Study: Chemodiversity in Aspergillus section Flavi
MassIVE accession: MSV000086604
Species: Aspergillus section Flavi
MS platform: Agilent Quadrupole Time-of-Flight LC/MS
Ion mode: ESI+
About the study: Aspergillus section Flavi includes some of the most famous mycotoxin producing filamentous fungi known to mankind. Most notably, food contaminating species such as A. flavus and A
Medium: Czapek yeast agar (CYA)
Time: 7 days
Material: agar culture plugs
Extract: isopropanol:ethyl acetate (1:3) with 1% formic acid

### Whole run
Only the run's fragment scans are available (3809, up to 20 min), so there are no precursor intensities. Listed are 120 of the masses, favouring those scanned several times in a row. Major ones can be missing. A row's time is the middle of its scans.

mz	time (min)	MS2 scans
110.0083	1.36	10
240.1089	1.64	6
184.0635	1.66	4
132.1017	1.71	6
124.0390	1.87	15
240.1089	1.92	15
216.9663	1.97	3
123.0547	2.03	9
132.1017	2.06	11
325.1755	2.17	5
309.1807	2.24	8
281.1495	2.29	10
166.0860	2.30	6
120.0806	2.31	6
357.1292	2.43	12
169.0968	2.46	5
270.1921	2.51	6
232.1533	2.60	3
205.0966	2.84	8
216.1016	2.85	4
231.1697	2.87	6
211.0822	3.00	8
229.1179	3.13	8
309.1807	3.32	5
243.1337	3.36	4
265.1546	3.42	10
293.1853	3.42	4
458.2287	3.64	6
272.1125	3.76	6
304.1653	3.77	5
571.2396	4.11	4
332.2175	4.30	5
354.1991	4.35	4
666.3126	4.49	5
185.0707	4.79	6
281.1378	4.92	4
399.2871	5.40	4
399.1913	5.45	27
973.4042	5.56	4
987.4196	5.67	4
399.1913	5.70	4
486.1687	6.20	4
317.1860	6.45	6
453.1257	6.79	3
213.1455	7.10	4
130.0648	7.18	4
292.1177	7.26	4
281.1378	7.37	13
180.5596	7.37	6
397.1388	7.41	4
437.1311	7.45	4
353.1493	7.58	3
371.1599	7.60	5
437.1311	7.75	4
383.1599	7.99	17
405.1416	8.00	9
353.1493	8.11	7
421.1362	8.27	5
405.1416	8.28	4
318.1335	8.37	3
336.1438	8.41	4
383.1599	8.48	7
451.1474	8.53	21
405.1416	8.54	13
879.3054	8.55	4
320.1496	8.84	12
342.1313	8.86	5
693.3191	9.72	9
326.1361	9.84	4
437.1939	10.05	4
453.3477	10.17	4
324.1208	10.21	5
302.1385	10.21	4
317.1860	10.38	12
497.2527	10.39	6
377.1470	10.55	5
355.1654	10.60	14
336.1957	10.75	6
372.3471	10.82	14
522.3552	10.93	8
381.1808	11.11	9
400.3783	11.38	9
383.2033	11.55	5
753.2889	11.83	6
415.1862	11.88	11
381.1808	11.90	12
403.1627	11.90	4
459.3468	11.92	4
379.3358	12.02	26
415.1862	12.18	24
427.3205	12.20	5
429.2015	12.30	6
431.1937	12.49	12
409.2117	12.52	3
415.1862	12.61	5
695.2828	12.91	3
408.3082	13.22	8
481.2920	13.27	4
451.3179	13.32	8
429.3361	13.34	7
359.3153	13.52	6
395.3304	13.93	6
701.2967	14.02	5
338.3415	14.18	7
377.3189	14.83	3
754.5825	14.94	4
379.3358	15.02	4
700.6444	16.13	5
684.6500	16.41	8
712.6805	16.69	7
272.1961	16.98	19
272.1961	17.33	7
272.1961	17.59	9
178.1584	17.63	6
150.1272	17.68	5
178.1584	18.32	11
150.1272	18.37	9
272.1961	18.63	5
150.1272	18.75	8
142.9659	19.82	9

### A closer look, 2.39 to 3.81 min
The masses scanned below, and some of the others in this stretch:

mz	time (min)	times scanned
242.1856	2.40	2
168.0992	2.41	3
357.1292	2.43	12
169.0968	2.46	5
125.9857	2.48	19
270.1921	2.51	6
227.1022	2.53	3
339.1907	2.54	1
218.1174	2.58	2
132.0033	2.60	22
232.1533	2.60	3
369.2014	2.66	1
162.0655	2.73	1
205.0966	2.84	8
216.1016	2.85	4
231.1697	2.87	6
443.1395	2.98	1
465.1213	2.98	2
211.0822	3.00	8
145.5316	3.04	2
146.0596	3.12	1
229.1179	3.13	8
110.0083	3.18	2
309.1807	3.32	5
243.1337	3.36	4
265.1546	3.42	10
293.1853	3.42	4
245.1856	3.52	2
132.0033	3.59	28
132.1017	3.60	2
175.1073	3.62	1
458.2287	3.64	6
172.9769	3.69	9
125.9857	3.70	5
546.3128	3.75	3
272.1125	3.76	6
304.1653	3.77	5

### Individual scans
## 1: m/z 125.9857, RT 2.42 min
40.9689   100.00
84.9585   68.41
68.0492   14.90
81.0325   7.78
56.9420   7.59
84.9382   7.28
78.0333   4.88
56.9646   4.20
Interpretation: Reads as inorganic or metal-containing ion. This scan alone may not settle the call.

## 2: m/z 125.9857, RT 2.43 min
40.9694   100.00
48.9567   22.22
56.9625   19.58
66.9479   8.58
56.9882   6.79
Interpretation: Reads as inorganic or metal-containing ion.

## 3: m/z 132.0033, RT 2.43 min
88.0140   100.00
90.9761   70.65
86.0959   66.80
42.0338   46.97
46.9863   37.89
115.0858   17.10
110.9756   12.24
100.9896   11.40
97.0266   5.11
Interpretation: Probably not a sample metabolite as such: salt cluster ion, C3H4NO2Na2+. This scan alone may not settle the call.

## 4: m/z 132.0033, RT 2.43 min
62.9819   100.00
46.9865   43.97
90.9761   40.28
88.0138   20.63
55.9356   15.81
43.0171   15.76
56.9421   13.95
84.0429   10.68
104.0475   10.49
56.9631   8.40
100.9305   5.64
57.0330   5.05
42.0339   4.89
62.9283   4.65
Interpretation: Reads as inorganic or metal-containing ion.

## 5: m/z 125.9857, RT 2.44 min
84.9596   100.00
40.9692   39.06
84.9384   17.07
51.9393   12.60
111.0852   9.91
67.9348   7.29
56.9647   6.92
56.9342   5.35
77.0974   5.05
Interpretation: Reads as inorganic or metal-containing ion.

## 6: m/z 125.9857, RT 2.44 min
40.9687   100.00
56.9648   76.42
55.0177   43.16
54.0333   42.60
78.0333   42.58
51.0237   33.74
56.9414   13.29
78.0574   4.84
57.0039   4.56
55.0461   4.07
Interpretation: Reads as inorganic or metal-containing ion. This scan alone may not settle the call.

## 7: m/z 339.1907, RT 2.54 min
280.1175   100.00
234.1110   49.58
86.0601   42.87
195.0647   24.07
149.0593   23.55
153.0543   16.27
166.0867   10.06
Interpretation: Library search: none. Candidate ion formulas, none certain: C17H27N2O5+ 0.42. Neutral losses: C3H9N to 280.1175. By mass alone: 166.0867 C9H12NO2+, 86.0601 C4H8NO+.

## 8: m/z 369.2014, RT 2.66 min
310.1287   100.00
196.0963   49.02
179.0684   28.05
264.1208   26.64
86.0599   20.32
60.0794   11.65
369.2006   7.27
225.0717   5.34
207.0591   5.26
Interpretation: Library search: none. Candidate ion formulas, none certain: C18H29N2O6+ 0.21. Neutral losses: C3H9N to 310.1287. By mass alone: 86.0599 C4H8NO+.

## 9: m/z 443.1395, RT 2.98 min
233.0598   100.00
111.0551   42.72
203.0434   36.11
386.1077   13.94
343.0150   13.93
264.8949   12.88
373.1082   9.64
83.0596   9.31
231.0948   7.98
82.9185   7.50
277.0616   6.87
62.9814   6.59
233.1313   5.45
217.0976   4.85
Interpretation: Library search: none. Formula: undetermined. By mass alone: 111.0551 C5H7N2O+, 83.0596 C4H7N2+.

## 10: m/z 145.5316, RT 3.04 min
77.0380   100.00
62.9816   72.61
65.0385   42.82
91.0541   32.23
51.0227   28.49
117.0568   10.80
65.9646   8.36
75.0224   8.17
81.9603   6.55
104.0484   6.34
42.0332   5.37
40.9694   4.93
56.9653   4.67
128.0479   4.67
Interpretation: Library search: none. Formula: undetermined.

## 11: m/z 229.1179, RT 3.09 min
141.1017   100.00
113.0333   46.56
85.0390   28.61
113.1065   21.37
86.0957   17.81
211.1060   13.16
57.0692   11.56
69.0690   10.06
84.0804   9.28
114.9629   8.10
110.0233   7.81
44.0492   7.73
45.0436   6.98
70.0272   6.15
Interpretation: C10H17N2O4+; most likely C10H16N2O4 as [M+H]+. No structure assigned. Class: Carboxylic acids and derivatives.
Chance of each structure for C10H16N2O4 [M+H]+: 10% 2-(5-butan-2-yl-3,6-dioxopiperazin-2-yl)acetic acid, CCC(C)C1NC(=O)C(CC(=O)O)NC1=O (in silico); 9% CC(C)CC1NC(=O)C(CC(=O)O)NC1=O; 81% none of these
Assigned peaks: 44.0492: C2H6N+; 57.0692: C4H9+; 69.0690: C5H9+; 84.0804: C5H10N+; 85.0390: C3H5N2O+; 86.0957: C5H12N+; 110.0233: C5H4NO2+; 113.0333: C4H5N2O2+; 113.1065: C6H13N2+; 141.1017: C7H13N2O+; 211.1060: C10H15N2O3+

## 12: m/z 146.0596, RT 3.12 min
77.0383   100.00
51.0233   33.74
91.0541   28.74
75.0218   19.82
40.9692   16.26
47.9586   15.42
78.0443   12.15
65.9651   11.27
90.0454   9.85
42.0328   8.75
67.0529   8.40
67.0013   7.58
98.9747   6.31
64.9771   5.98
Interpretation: The ion is C9H8NO+.
Assigned peaks: 42.0328: C2H4N+; 51.0233: C4H3+; 77.0383: C6H5+; 91.0541: C7H7+

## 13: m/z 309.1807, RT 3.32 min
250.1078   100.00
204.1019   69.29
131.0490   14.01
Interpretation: C16H25N2O4+; most likely C16H25N2O4 as [M]+. No structure assigned.
Chance of each structure for C16H25N2O4 [M]+: 21% C[N+](C)(C)CC(O)CC(=O)NC(Cc1ccccc1)C(=O)O (in silico); 79% none of these
Assigned peaks: 131.0490: C9H7O+; 204.1019: C12H14NO2+; 250.1078: C13H16NO4+

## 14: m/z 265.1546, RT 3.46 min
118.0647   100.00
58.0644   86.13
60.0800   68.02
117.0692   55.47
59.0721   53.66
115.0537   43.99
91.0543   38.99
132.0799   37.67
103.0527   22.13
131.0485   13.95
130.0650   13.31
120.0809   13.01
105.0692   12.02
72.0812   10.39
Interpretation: The ion is C14H21N2O3+.
Chance of each structure for C14H21N2O3 [M]+: 22% C[N+](C)(C)CC(=O)NC(Cc1ccccc1)C(=O)O (in silico); 78% none of these
Assigned peaks: 58.0644: C3H8N+; 60.0800: C3H10N+; 72.0812: C4H10N+; 91.0543: C7H7+; 105.0692: C8H9+; 115.0537: C9H7+; 117.0692: C9H9+; 118.0647: C8H8N+; 120.0809: C8H10N+; 130.0650: C9H8N+; 131.0485: C9H7O+; 132.0799: C9H10N+

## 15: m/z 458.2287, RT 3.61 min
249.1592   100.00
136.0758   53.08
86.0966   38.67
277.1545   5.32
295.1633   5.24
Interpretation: C24H32N3O6+; most likely C24H31N3O6 as [M+H]+. No structure assigned. Class: Polypeptides.
Chance of each structure for C24H31N3O6 [M+H]+: 45% Tyr-Leu-Tyr, CC(C)CC(NC(=O)C(N)Cc1ccc(O)cc1)C(=O)NC(Cc1ccc(O)cc1)C(=O)O; 55% none of these
Assigned peaks: 86.0966: C5H12N+; 136.0758: C8H10NO+; 249.1592: C14H21N2O2+; 277.1545: C15H21N2O3+; 295.1633: C15H23N2O4+

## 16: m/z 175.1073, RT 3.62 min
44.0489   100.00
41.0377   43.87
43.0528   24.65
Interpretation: C7H15N2O3+; most likely C7H14N2O3 as [M+H]+. No structure assigned. Class: Carboxylic acids and derivatives.
Chance of each structure for C7H14N2O3 [M+H]+: 12% CC(C)CC(NC(N)=O)C(=O)O; 6% carbamoyl (2S)-2-amino-4-methylpentanoate, CC(C)CC(N)C(=O)OC(N)=O; 82% none of these
Assigned peaks: 41.0377: C3H5+; 44.0489: C2H6N+

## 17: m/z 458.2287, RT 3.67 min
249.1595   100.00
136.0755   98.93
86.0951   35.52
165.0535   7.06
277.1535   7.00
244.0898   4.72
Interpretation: C24H32N3O6+; most likely C24H31N3O6 as [M+H]+. No structure assigned. Class: Polypeptides.
Chance of each structure for C24H31N3O6 [M+H]+: 45% Tyr-Leu-Tyr, CC(C)CC(NC(=O)C(N)Cc1ccc(O)cc1)C(=O)NC(Cc1ccc(O)cc1)C(=O)O; 55% none of these
Assigned peaks: 136.0755: C8H10NO+; 165.0535: C9H9O3+; 249.1595: C14H21N2O2+; 277.1535: C15H21N2O3+

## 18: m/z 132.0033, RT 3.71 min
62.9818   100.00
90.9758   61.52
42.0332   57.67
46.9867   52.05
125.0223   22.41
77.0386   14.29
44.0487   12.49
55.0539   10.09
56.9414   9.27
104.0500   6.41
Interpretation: Reads as inorganic or metal-containing ion.

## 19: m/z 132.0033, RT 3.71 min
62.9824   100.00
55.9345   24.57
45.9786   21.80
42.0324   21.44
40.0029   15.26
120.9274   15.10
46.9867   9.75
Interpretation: Reads as inorganic or metal-containing ion.

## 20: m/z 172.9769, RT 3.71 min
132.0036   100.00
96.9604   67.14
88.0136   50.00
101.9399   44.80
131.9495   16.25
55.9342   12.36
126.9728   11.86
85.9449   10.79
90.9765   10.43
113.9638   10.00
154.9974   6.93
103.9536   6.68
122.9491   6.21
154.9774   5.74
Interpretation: Reads as inorganic or metal-containing ion.

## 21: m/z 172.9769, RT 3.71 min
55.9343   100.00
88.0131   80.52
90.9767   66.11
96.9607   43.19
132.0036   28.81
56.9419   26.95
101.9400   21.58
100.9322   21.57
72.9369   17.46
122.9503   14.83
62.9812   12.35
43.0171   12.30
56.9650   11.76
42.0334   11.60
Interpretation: Reads as inorganic or metal-containing ion.

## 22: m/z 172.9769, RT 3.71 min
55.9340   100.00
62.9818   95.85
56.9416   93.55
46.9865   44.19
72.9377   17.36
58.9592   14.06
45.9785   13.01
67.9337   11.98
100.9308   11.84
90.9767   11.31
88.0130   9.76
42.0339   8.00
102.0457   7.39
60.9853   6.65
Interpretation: Reads as inorganic or metal-containing ion.

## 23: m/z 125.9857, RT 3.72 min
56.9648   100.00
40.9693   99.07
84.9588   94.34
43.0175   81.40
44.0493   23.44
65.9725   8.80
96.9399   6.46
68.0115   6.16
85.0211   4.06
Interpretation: Probably not a sample metabolite as such: calcium adduct ion, CaC3H4NO2+.

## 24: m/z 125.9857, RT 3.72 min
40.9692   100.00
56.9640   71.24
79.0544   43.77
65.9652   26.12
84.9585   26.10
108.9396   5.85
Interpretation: Reads as inorganic or metal-containing ion.

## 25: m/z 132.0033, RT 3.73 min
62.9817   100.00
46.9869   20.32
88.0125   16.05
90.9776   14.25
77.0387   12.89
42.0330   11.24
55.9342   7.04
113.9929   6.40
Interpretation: Reads as inorganic or metal-containing ion.

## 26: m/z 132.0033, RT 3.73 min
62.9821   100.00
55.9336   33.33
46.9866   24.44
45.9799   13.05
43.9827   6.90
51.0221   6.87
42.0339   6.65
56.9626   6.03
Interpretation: Reads as inorganic or metal-containing ion.

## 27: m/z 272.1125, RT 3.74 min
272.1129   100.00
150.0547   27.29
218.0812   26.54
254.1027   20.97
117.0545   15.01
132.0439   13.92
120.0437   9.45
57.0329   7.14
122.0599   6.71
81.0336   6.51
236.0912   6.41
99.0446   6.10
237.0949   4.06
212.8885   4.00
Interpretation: Tentatively O=C(O)c1ccccc1NCC(O)C(O)C(O)CO (C12H17NO6, [M+H]+). Class: Benzene and substituted derivatives.
Chance of each structure for C12H17NO6 [M+H]+: 68% O=C(O)c1ccccc1NCC(O)C(O)C(O)CO; 32% none of these
Assigned peaks: 57.0329: C3H5O+; 81.0336: C5H5O+; 99.0446: C5H7O2+; 117.0545: C5H9O3+; 120.0437: C7H6NO+; 122.0599: C7H8NO+; 132.0439: C8H6NO+; 150.0547: C8H8NO2+; 218.0812: C12H12NO3+; 236.0912: C12H14NO4+; 254.1027: C12H16NO5+; 272.1129: precursor

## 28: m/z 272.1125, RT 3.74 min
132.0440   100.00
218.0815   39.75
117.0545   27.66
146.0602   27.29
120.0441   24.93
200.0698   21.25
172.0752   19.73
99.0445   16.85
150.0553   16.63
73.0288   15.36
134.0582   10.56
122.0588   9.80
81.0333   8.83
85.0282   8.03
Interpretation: Likely O=C(O)c1ccccc1NCC(O)C(O)C(O)CO (C12H17NO6, [M+H]+). Class: Benzene and substituted derivatives.
Chance of each structure for C12H17NO6 [M+H]+: 72% O=C(O)c1ccccc1NCC(O)C(O)C(O)CO; 28% none of these
Assigned peaks: 73.0288: C3H5O2+; 81.0333: C5H5O+; 85.0282: C4H5O2+; 99.0445: C5H7O2+; 117.0545: C5H9O3+; 120.0441: C7H6NO+; 122.0588: C7H8NO+; 132.0440: C8H6NO+; 146.0602: C9H8NO+; 150.0553: C8H8NO2+; 172.0752: C11H10NO+; 200.0698: C12H10NO2+; 218.0815: C12H12NO3+

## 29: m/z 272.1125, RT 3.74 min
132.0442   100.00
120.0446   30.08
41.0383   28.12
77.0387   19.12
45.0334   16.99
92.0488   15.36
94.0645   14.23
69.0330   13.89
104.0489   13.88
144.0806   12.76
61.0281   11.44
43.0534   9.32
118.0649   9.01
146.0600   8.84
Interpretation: Likely O=C(O)c1ccccc1NCC(O)C(O)C(O)CO (C12H17NO6, [M+H]+). Class: Benzene and substituted derivatives.
Chance of each structure for C12H17NO6 [M+H]+: 71% O=C(O)c1ccccc1NCC(O)C(O)C(O)CO; 29% none of these
Assigned peaks: 41.0383: C3H5+; 43.0534: C3H7+; 45.0334: C2H5O+; 61.0281: C2H5O2+; 69.0330: C4H5O+; 77.0387: C6H5+ phenyl; 92.0488: C6H6N+; 94.0645: C6H8N+; 104.0489: C7H6N+; 118.0649: C8H8N+; 120.0446: C7H6NO+; 132.0442: C8H6NO+; 144.0806: C10H10N+; 146.0600: C9H8NO+

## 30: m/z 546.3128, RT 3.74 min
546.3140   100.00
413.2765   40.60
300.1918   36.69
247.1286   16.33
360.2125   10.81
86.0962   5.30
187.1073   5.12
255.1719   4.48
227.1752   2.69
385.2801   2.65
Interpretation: C24H44N5O9+; most likely C24H43N5O9 as [M+H]+. No structure assigned. Class: Carboxylic acids and derivatives.
Assigned peaks: 86.0962: C5H12N+; 187.1073: C8H15N2O3+; 227.1752: C12H23N2O2+; 247.1286: C10H19N2O5+; 255.1719: C16H21N3+•; 300.1918: C14H26N3O4+; 360.2125: C16H30N3O6+; 385.2801: C19H37N4O4+; 413.2765: C20H37N4O5+; 546.3140: precursor

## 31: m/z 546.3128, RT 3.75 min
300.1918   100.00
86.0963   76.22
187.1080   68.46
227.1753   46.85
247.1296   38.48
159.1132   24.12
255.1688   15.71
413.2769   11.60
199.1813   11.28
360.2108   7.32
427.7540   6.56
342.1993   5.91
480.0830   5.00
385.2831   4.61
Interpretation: C24H44N5O9+; most likely C24H43N5O9 as [M+H]+. No structure assigned. Class: Carboxylic acids and derivatives.
Assigned peaks: 86.0963: C5H12N+; 159.1132: C7H15N2O2+; 187.1080: C8H15N2O3+; 199.1813: C11H23N2O+; 227.1753: C12H23N2O2+; 247.1296: C10H19N2O5+; 255.1688: C13H23N2O3+; 300.1918: C14H26N3O4+; 360.2108: C16H30N3O6+

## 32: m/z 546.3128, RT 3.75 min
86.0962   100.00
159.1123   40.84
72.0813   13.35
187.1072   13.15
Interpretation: Tentative composition C24H44N5O9+.
Chance of each structure for C24H43N5O9 [M+H]+: 9% CCC(C)C(NC(=O)C(CC(C)C)NC(=O)C(CC(=O)O)NC(=O)C(NC(=O)C(N)CO)C(C)C)C(=O)O; 8% CCC(C)C(NC(=O)C(NC(=O)C(CO)NC(=O)C(N)CC(C)C)C(C)C)C(=O)NC(CC(=O)O)C(=O)O (in silico); 83% none of these
Assigned peaks: 72.0813: C4H10N+; 86.0962: C5H12N+; 159.1123: C7H15N2O2+; 187.1072: C8H15N2O3+

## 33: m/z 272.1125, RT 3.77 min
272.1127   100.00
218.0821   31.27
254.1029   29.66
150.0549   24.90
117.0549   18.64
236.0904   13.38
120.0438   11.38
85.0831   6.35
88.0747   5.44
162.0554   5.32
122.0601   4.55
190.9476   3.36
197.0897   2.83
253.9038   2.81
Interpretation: The ion is C12H18NO6+. Class: Benzene and substituted derivatives.
Assigned peaks: 88.0747: C4H10NO+; 117.0549: C5H9O3+; 120.0438: C7H6NO+; 122.0601: C7H8NO+; 150.0549: C8H8NO2+; 162.0554: C9H8NO2+; 236.0904: C12H14NO4+; 254.1029: C12H16NO5+; 272.1127: precursor

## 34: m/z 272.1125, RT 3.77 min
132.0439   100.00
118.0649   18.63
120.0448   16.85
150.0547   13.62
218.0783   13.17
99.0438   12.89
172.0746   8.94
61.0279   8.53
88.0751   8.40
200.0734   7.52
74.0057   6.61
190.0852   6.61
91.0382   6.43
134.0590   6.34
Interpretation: Likely O=C(O)c1ccccc1NCC(O)C(O)C(O)CO (C12H17NO6, [M+H]+). Class: Benzene and substituted derivatives.
Chance of each structure for C12H17NO6 [M+H]+: 70% O=C(O)c1ccccc1NCC(O)C(O)C(O)CO; 30% none of these
Assigned peaks: 61.0279: C2H5O2+; 88.0751: C4H10NO+; 91.0382: C3H7O3+; 99.0438: C5H7O2+; 118.0649: C8H8N+; 120.0448: C7H6NO+; 132.0439: C8H6NO+; 134.0590: C8H8NO+; 150.0547: C8H8NO2+; 172.0746: C11H10NO+; 190.0852: C11H12NO2+

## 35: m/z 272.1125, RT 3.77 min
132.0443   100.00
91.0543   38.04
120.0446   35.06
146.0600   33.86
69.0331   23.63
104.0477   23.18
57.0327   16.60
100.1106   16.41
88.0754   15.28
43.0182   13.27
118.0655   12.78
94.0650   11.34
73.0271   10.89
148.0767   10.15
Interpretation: C12H18NO6+; most likely C12H17NO6 as [M+H]+. No structure assigned. This scan alone may not settle the call.
Chance of each structure for C12H17NO6 [M+H]+: 32% O=C(O)c1ccccc1NCC(O)C(O)C(O)CO; 68% none of these
Assigned peaks: 43.0182: C2H3O+; 57.0327: C3H5O+; 69.0331: C4H5O+; 88.0754: C4H10NO+; 91.0543: C7H7+; 94.0650: C6H8N+; 118.0655: C8H8N+; 120.0446: C7H6NO+; 132.0443: C8H6NO+; 146.0600: C9H8NO+

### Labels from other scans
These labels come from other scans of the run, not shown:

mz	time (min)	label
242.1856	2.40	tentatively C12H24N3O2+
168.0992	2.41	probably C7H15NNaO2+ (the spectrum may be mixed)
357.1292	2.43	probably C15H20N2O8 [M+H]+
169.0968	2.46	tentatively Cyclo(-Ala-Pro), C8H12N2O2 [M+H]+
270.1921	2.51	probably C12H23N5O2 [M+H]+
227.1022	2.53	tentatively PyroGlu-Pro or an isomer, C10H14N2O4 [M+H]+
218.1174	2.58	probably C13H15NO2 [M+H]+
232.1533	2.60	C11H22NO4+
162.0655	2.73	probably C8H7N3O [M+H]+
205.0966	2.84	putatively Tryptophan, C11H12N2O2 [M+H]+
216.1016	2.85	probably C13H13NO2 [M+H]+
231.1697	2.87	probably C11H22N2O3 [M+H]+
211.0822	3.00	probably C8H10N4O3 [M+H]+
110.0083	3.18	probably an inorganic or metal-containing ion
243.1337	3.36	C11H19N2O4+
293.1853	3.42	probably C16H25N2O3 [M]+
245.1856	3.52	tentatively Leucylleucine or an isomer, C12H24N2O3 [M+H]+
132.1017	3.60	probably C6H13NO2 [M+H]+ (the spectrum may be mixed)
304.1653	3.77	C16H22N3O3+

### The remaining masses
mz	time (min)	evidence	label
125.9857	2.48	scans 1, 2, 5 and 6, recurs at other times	probably an inorganic or metal-containing ion (perhaps background, or a peak's tail)
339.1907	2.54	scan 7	unlabelled
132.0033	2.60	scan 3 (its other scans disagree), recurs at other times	probably a salt cluster ion (perhaps background, or a peak's tail)
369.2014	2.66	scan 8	unlabelled
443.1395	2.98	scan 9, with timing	probably [2M+Na]+ of the molecule that gives 211.0822 (C8H10N4O3)
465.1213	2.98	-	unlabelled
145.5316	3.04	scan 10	unlabelled
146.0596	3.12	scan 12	C9H8NO+
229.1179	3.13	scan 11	probably C10H16N2O4 [M+H]+
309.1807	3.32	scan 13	probably C16H25N2O4 [M]+
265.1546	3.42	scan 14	C14H21N2O3+
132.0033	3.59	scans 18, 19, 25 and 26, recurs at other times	probably an inorganic or metal-containing ion (perhaps background, or a peak's tail)
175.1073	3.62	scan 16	probably C7H14N2O3 [M+H]+
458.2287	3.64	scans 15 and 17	probably C24H31N3O6 [M+H]+
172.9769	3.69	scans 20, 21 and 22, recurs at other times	probably an inorganic or metal-containing ion (perhaps background, or a peak's tail)
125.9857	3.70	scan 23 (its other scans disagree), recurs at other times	probably a calcium adduct ion (perhaps background, or a peak's tail)
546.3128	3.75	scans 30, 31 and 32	probably C24H43N5O9 [M+H]+
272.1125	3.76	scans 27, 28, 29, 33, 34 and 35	likely O=C(O)c1ccccc1NCC(O)C(O)C(O)CO, C12H17NO6 [M+H]+

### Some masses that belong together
- At 3.00 min, 2 masses probably come from one molecule, C8H10N4O3: 211.0822 [M+H]+ and 443.1395 [2M+Na]+.